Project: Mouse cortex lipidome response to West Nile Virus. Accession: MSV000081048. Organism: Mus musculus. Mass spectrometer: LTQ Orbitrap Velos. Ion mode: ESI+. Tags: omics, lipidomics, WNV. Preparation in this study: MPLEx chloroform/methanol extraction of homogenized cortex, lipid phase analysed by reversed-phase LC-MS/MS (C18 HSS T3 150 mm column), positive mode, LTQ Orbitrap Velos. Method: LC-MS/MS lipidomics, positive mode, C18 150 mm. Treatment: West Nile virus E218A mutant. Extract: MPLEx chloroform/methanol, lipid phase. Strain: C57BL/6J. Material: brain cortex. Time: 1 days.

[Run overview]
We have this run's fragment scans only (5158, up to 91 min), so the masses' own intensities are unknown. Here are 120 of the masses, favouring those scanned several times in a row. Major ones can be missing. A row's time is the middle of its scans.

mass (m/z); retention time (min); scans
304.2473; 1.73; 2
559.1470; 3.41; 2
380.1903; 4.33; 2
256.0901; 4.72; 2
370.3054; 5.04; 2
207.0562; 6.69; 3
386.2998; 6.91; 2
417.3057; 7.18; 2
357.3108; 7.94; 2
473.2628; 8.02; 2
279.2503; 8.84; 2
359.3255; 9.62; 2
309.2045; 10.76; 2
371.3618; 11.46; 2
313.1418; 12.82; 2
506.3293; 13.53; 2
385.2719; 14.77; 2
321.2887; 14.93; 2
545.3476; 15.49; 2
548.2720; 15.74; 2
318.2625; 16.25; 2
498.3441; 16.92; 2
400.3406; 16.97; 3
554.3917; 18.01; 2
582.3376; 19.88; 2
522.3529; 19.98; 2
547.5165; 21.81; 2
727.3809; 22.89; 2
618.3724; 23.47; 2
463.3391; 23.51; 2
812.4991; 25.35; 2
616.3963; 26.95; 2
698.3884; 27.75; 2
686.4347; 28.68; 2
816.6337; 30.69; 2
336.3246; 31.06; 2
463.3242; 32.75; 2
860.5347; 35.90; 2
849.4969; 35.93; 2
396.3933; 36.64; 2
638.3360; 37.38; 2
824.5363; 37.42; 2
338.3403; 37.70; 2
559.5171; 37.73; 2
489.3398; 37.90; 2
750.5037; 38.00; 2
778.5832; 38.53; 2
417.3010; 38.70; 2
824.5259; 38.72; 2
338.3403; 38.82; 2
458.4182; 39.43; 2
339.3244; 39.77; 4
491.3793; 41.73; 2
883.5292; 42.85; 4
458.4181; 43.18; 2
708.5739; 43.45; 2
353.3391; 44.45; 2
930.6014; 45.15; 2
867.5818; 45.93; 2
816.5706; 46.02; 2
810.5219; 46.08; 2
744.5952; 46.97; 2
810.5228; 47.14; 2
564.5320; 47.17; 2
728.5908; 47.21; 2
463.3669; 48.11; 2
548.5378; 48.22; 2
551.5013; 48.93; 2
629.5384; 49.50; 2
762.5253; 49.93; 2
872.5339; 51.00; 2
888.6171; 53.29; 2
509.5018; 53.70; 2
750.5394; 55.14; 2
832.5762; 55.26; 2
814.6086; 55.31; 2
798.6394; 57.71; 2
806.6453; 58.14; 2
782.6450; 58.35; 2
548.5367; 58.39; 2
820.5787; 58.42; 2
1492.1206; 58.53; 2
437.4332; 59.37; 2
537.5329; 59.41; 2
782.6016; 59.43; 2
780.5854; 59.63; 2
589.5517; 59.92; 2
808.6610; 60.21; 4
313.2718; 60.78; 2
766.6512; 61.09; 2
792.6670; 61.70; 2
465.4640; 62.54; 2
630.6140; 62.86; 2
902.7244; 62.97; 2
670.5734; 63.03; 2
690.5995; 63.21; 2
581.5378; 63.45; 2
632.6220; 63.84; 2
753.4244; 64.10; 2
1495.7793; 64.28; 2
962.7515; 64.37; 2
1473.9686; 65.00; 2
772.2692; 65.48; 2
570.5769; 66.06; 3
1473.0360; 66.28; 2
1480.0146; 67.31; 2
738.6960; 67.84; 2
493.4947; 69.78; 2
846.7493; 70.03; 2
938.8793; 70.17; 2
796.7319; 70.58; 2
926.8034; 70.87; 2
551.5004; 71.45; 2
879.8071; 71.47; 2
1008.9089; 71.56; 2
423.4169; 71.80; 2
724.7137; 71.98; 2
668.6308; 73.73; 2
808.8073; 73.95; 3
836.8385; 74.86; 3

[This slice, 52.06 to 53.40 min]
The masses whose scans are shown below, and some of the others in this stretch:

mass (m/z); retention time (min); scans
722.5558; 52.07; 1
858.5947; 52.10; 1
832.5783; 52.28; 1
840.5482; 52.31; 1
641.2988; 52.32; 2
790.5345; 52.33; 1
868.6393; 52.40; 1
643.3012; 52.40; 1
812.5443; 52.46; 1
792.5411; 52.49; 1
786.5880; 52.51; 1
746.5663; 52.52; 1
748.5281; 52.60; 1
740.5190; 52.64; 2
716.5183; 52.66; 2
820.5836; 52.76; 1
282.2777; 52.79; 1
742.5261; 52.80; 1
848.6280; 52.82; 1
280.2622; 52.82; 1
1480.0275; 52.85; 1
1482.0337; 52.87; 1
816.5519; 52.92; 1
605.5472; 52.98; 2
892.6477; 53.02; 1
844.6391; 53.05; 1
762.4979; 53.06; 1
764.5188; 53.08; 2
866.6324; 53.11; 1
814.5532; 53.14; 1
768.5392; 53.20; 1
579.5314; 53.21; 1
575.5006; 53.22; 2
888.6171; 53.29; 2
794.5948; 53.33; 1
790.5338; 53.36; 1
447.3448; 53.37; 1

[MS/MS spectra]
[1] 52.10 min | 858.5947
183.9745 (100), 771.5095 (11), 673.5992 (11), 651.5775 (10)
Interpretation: Ion formula probably C50H85NO8P+. This scan alone may not settle the call. Much of the strong signal is not assigned to this ion.

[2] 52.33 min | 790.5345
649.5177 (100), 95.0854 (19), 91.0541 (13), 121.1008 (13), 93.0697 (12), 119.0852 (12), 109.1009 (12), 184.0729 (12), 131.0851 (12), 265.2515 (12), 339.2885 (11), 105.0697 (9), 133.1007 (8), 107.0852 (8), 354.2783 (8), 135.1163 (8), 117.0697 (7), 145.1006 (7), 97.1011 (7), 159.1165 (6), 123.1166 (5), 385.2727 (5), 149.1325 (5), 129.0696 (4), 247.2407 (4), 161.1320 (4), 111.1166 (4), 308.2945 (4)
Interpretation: Composition C45H77NO8P+; not identified further. (p = 1.00). Likely class: Glycerophospholipids.
Peaks: 91.0541: C7H7+; 93.0697: C7H9+; 95.0854: C7H11+; 97.1011: C7H13+; 105.0697: C8H9+; 107.0852: C8H11+; 109.1009: C8H13+; 111.1166: C8H15+; 117.0697: C9H9+; 119.0852: C9H11+; 121.1008: C9H13+; 123.1166: C9H15+; 129.0696: C10H9+; 131.0851: C10H11+; 133.1007: C10H13+; 135.1163: C10H15+; 145.1006: C11H13+; 149.1325: C11H17+; 159.1165: C12H15+; 161.1320: C12H17+; 184.0729: C5H15NO4P+; 247.2407: C18H31+; 265.2515: C18H33O+; 308.2945: C20H38NO+; 339.2885: C21H39O3+; 354.2783: C24H36NO+; 385.2727: C25H37O3+; 649.5177: C43H69O4+

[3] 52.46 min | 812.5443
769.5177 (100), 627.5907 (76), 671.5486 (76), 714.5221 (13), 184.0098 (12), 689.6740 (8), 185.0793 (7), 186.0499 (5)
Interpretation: Ion formula probably C44H79NO10P+. This scan alone may not settle the call.

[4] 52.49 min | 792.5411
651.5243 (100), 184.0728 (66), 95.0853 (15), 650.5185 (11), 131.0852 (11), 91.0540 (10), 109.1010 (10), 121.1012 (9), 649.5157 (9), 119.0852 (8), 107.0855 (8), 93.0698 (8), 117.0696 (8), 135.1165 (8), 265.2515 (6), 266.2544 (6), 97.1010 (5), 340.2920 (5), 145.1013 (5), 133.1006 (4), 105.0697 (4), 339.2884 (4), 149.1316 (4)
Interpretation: Mass differences fit C2H8NO4P to 651.5243. Small ions: 135.1165 C10H15+, 131.0852 C10H11+, 121.1012 C9H13+, 119.0852 C9H11+, 117.0696 C9H9+, 109.1010 C8H13+, 107.0855 C8H11+, 95.0853 C7H11+, 93.0698 C7H9+, 91.0540 C7H7+. No confident formula. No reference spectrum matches.

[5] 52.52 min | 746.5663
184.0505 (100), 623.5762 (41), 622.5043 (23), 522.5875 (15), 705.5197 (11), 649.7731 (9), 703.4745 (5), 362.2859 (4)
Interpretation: Likely the lipid PC 33:1 (C41H80NO8P, [M+H]+). (p = 0.80).
Peaks: 184.0505: C12H8O2+•

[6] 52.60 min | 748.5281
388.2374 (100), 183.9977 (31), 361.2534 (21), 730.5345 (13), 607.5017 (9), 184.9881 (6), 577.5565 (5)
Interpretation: Ion C43H75NO7P+, likely [M+H]+ of C43H74NO7P; structure open. (p = 0.77). Likely class: Glycerophospholipids. This scan alone may not settle the call.
Peaks: 361.2534: C26H33O+

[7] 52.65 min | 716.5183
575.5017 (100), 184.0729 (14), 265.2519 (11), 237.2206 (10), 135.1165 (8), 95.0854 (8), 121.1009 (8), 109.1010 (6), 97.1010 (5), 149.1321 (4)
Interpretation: Composition C39H75NO8P+; not identified further. (p = 1.00).
Peaks: 95.0854: C7H11+; 97.1010: C7H13+; 109.1010: C8H13+; 121.1009: C9H13+; 135.1165: C10H15+; 149.1321: C11H17+; 184.0729: C5H15NO4P+; 237.2206: C16H29O+; 265.2519: C18H33O+; 575.5017: C37H67O4+

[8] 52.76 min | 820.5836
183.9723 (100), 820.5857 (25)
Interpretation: Ion formula probably C47H83NO8P+. This scan alone may not settle the call. Much of the strong signal is not assigned to this ion.

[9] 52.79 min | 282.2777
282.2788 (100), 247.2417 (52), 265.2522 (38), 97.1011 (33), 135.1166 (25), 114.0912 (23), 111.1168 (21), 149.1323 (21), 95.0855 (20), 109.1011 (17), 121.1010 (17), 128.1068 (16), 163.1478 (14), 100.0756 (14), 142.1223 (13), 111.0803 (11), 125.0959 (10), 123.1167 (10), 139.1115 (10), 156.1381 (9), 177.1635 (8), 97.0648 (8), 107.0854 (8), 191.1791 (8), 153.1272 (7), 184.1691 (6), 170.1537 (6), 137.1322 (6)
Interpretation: A weak lead: FA 18:1 amide, C18H35NO, [M+H]+. (p = 0.53).
Peaks: 95.0855: C7H11+; 97.0648: C6H9O+; 97.1011: C7H13+; 100.0756: C5H10NO+; 107.0854: C8H11+; 109.1011: C8H13+; 111.0803: C7H11O+; 111.1168: C8H15+; 114.0912: C6H12NO+; 121.1010: C9H13+; 123.1167: C9H15+; 125.0959: C8H13O+; 128.1068: C7H14NO+; 135.1166: C10H15+; 137.1322: C10H17+; 139.1115: C9H15O+; 142.1223: C8H16NO+; 149.1323: C11H17+; 153.1272: C10H17O+; 156.1381: C9H18NO+; 170.1537: C10H20NO+; 184.1691: C11H22NO+; 247.2417: C18H31+; 265.2522: C18H33O+; 282.2788: C18H36NO+ (precursor)

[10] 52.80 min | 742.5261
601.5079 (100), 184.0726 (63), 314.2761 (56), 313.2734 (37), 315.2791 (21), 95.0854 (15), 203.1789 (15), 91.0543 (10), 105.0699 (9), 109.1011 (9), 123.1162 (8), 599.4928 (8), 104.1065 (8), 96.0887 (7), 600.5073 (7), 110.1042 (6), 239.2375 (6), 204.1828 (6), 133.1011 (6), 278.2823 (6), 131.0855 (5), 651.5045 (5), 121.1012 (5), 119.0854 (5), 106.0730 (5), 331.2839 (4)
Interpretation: Mass differences fit C2H8NO4P to 601.5079. Small ions: 133.1011 C10H13+, 131.0855 C10H11+, 123.1162 C9H15+, 109.1011 C8H13+, 105.0699 C8H9+, 104.1065 C5H14NO+, 95.0854 C7H11+, 91.0543 C7H7+. No confident formula. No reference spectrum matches.

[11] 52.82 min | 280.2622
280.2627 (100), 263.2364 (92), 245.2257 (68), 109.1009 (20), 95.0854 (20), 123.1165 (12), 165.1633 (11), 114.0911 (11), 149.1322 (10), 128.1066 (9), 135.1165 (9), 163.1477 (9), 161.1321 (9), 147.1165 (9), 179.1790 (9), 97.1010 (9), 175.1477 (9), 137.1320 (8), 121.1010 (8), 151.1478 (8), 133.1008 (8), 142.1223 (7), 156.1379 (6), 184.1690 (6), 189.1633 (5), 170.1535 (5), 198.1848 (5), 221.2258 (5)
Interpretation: Likely the lipid FA 18:2 amide (C18H33NO, [M+H]+). (p = 0.73).
Peaks: 95.0854: C7H11+; 97.1010: C7H13+; 109.1009: C8H13+; 114.0911: C6H12NO+; 121.1010: C9H13+; 123.1165: C9H15+; 128.1066: C7H14NO+; 133.1008: C10H13+; 135.1165: C10H15+; 137.1320: C10H17+; 142.1223: C8H16NO+; 147.1165: C11H15+; 149.1322: C11H17+; 151.1478: C11H19+; 156.1379: C9H18NO+; 163.1477: C12H19+; 165.1633: C12H21+; 170.1535: C10H20NO+; 179.1790: C13H23+; 184.1690: C11H22NO+; 198.1848: C12H24NO+; 221.2258: C16H29+; 245.2257: C18H29+; 263.2364: C18H31O+; 280.2627: C18H34NO+ (precursor)

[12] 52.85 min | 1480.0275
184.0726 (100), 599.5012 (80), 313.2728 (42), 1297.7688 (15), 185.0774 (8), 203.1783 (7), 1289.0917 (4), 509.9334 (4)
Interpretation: Likely the lipid PE 36:4 (C41H74NO8P, [2M+H]+). This ion alone may not settle the call. (p = 0.87).
Peaks: 184.0726: C5H15NO4P+; 203.1783: C15H23+; 313.2728: C19H37O3+

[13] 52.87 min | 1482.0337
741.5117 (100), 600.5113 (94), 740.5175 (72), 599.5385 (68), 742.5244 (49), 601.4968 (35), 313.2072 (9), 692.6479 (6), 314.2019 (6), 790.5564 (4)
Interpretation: Ion formula probably C83H151O17P2+. This scan alone may not settle the call. Much of the strong signal is not assigned to this ion.

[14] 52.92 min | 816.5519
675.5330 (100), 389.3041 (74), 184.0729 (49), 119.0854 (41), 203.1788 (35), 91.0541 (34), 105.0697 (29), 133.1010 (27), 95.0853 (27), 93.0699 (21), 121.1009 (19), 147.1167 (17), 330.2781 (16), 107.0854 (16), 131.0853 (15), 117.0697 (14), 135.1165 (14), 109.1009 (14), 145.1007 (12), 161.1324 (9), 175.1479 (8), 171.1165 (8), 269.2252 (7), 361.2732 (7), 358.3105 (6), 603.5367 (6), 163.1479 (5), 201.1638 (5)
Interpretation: Composition C47H79NO8P+; not identified further. (p = 1.00).
Peaks: 91.0541: C7H7+; 93.0699: C7H9+; 95.0853: C7H11+; 105.0697: C8H9+; 107.0854: C8H11+; 109.1009: C8H13+; 117.0697: C9H9+; 119.0854: C9H11+; 121.1009: C9H13+; 131.0853: C10H11+; 133.1010: C10H13+; 135.1165: C10H15+; 145.1007: C11H13+; 147.1167: C11H15+; 161.1324: C12H17+; 163.1479: C12H19+; 171.1165: C13H15+; 175.1479: C13H19+; 184.0729: C5H15NO4P+; 201.1638: C15H21+; 203.1788: C15H23+; 269.2252: C20H29+; 330.2781: C22H36NO+; 358.3105: C24H40NO+; 361.2732: C23H37O3+; 389.3041: C25H41O3+; 675.5330: C45H71O4+

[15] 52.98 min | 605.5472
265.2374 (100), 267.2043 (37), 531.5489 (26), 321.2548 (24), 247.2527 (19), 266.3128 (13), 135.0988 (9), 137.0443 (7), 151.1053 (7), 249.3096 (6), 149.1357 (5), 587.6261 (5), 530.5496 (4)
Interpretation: Ion formula probably C39H73O4+.

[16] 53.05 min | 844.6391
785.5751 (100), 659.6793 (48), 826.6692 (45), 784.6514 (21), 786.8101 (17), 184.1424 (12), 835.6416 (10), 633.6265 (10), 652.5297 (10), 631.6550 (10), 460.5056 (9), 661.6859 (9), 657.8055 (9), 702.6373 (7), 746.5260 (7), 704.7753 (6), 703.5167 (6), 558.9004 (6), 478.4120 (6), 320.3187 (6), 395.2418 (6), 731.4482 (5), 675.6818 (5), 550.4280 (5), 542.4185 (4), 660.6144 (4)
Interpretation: Ion formula probably C47H91NO9P+. This scan alone may not settle the call.

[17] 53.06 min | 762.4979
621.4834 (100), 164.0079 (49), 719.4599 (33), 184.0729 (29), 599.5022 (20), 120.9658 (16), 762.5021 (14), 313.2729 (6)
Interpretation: Composition C41H74NNaO8P+; not identified further. (p = 0.94).
Peaks: 164.0079: C2H8NNaO4P+; 313.2729: C19H37O3+; 621.4834: C39H66NaO4+; 719.4599: C39H69NaO8P+; 762.5021: C41H74NNaO8P+ (precursor)

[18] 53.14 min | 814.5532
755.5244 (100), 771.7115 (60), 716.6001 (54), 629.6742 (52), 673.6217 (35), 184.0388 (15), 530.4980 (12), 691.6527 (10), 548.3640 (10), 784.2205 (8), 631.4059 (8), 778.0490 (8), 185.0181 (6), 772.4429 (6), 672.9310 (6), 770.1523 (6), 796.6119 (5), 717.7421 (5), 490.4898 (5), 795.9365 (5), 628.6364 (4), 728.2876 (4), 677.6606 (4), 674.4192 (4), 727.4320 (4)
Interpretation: A weak lead: PS 36:0, C42H82NO10P, [M+Na]+.

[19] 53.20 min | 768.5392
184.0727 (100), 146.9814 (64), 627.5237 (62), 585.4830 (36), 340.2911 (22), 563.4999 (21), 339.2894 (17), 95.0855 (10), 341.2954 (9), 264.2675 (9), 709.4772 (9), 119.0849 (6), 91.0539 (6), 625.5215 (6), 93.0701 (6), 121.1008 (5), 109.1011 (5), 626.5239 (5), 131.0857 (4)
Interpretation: Mass differences fit C2H8NO4P to 627.5237. Small ions: 119.0849 C9H11+, 95.0855 C7H11+, 93.0701 C7H9+, 91.0539 C7H7+. No confident formula. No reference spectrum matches.

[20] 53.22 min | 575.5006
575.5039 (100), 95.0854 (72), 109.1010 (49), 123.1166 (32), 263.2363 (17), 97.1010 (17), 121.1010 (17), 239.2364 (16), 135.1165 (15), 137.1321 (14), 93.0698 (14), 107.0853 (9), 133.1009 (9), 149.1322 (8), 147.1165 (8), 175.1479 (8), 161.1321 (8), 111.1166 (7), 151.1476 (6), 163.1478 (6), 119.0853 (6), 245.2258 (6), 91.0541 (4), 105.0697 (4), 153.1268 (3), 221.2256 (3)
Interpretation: Ion C37H67O4+, likely [M+H-H2O]+ of C37H68O5; structure open. (p = 0.95). Likely class: Glycerolipids.
Peaks: 91.0541: C7H7+; 93.0698: C7H9+; 95.0854: C7H11+; 97.1010: C7H13+; 105.0697: C8H9+; 107.0853: C8H11+; 109.1010: C8H13+; 111.1166: C8H15+; 119.0853: C9H11+; 121.1010: C9H13+; 123.1166: C9H15+; 133.1009: C10H13+; 135.1165: C10H15+; 137.1321: C10H17+; 147.1165: C11H15+; 149.1322: C11H17+; 151.1476: C11H19+; 153.1268: C10H17O+; 161.1321: C12H17+; 163.1478: C12H19+; 175.1479: C13H19+; 221.2256: C16H29+; 239.2364: C16H31O+; 245.2258: C18H29+; 263.2363: C18H31O+; 575.5039: C37H67O4+ (precursor)

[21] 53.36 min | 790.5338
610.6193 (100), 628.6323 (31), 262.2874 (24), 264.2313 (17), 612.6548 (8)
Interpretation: Ion formula probably C45H77NO8P+. This scan alone may not settle the call. Much of the strong signal is not assigned to this ion.

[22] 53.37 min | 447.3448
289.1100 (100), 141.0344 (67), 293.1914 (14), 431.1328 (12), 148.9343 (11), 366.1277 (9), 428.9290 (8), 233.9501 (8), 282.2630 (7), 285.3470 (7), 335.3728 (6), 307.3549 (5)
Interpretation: Ion formula probably C28H47O4+. This scan alone may not settle the call.

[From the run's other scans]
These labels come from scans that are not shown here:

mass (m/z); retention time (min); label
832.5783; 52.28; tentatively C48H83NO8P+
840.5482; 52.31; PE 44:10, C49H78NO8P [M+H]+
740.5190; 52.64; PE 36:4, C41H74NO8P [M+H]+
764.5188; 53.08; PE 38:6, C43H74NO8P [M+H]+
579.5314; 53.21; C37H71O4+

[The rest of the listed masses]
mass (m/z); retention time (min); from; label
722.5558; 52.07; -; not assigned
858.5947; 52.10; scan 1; tentatively C50H85NO8P+ (the spectrum may be mixed)
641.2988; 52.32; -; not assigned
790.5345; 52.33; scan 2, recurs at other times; C45H77NO8P+ (perhaps background, or a peak's tail)
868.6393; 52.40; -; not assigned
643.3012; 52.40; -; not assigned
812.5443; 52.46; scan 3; tentatively C44H79NO10P+
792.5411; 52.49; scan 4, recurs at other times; not assigned (perhaps background, or a peak's tail)
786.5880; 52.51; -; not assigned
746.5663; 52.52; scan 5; likely PC 33:1, C41H80NO8P [M+H]+
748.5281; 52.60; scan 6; probably C43H74NO7P [M+H]+
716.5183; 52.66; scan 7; C39H75NO8P+
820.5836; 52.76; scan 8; tentatively C47H83NO8P+ (the spectrum may be mixed)
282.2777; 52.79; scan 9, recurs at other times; tentatively FA 18:1 amide, C18H35NO [M+H]+, usually a lab contaminant (perhaps background, or a peak's tail)
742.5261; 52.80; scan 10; not assigned
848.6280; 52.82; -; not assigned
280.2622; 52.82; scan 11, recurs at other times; likely FA 18:2 amide, C18H33NO [M+H]+ (perhaps background, or a peak's tail)
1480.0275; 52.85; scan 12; likely PE 36:4, C41H74NO8P [2M+H]+
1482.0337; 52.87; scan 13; tentatively C83H151O17P2+ (the spectrum may be mixed)
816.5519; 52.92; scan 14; C47H79NO8P+
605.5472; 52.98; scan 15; tentatively C39H73O4+
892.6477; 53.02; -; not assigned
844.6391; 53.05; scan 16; tentatively C47H91NO9P+
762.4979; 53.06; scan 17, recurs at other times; C41H74NNaO8P+ (perhaps background, or a peak's tail)
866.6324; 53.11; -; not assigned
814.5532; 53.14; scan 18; tentatively PS 36:0, C42H82NO10P [M+Na]+
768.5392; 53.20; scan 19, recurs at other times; not assigned (perhaps background, or a peak's tail)
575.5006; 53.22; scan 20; probably C37H68O5 [M+H-H2O]+
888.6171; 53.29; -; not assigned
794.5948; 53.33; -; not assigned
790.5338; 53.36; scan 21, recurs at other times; tentatively C45H77NO8P+ (the spectrum may be mixed) (perhaps background, or a peak's tail)
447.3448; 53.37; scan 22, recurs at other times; tentatively C28H47O4+ (perhaps background, or a peak's tail)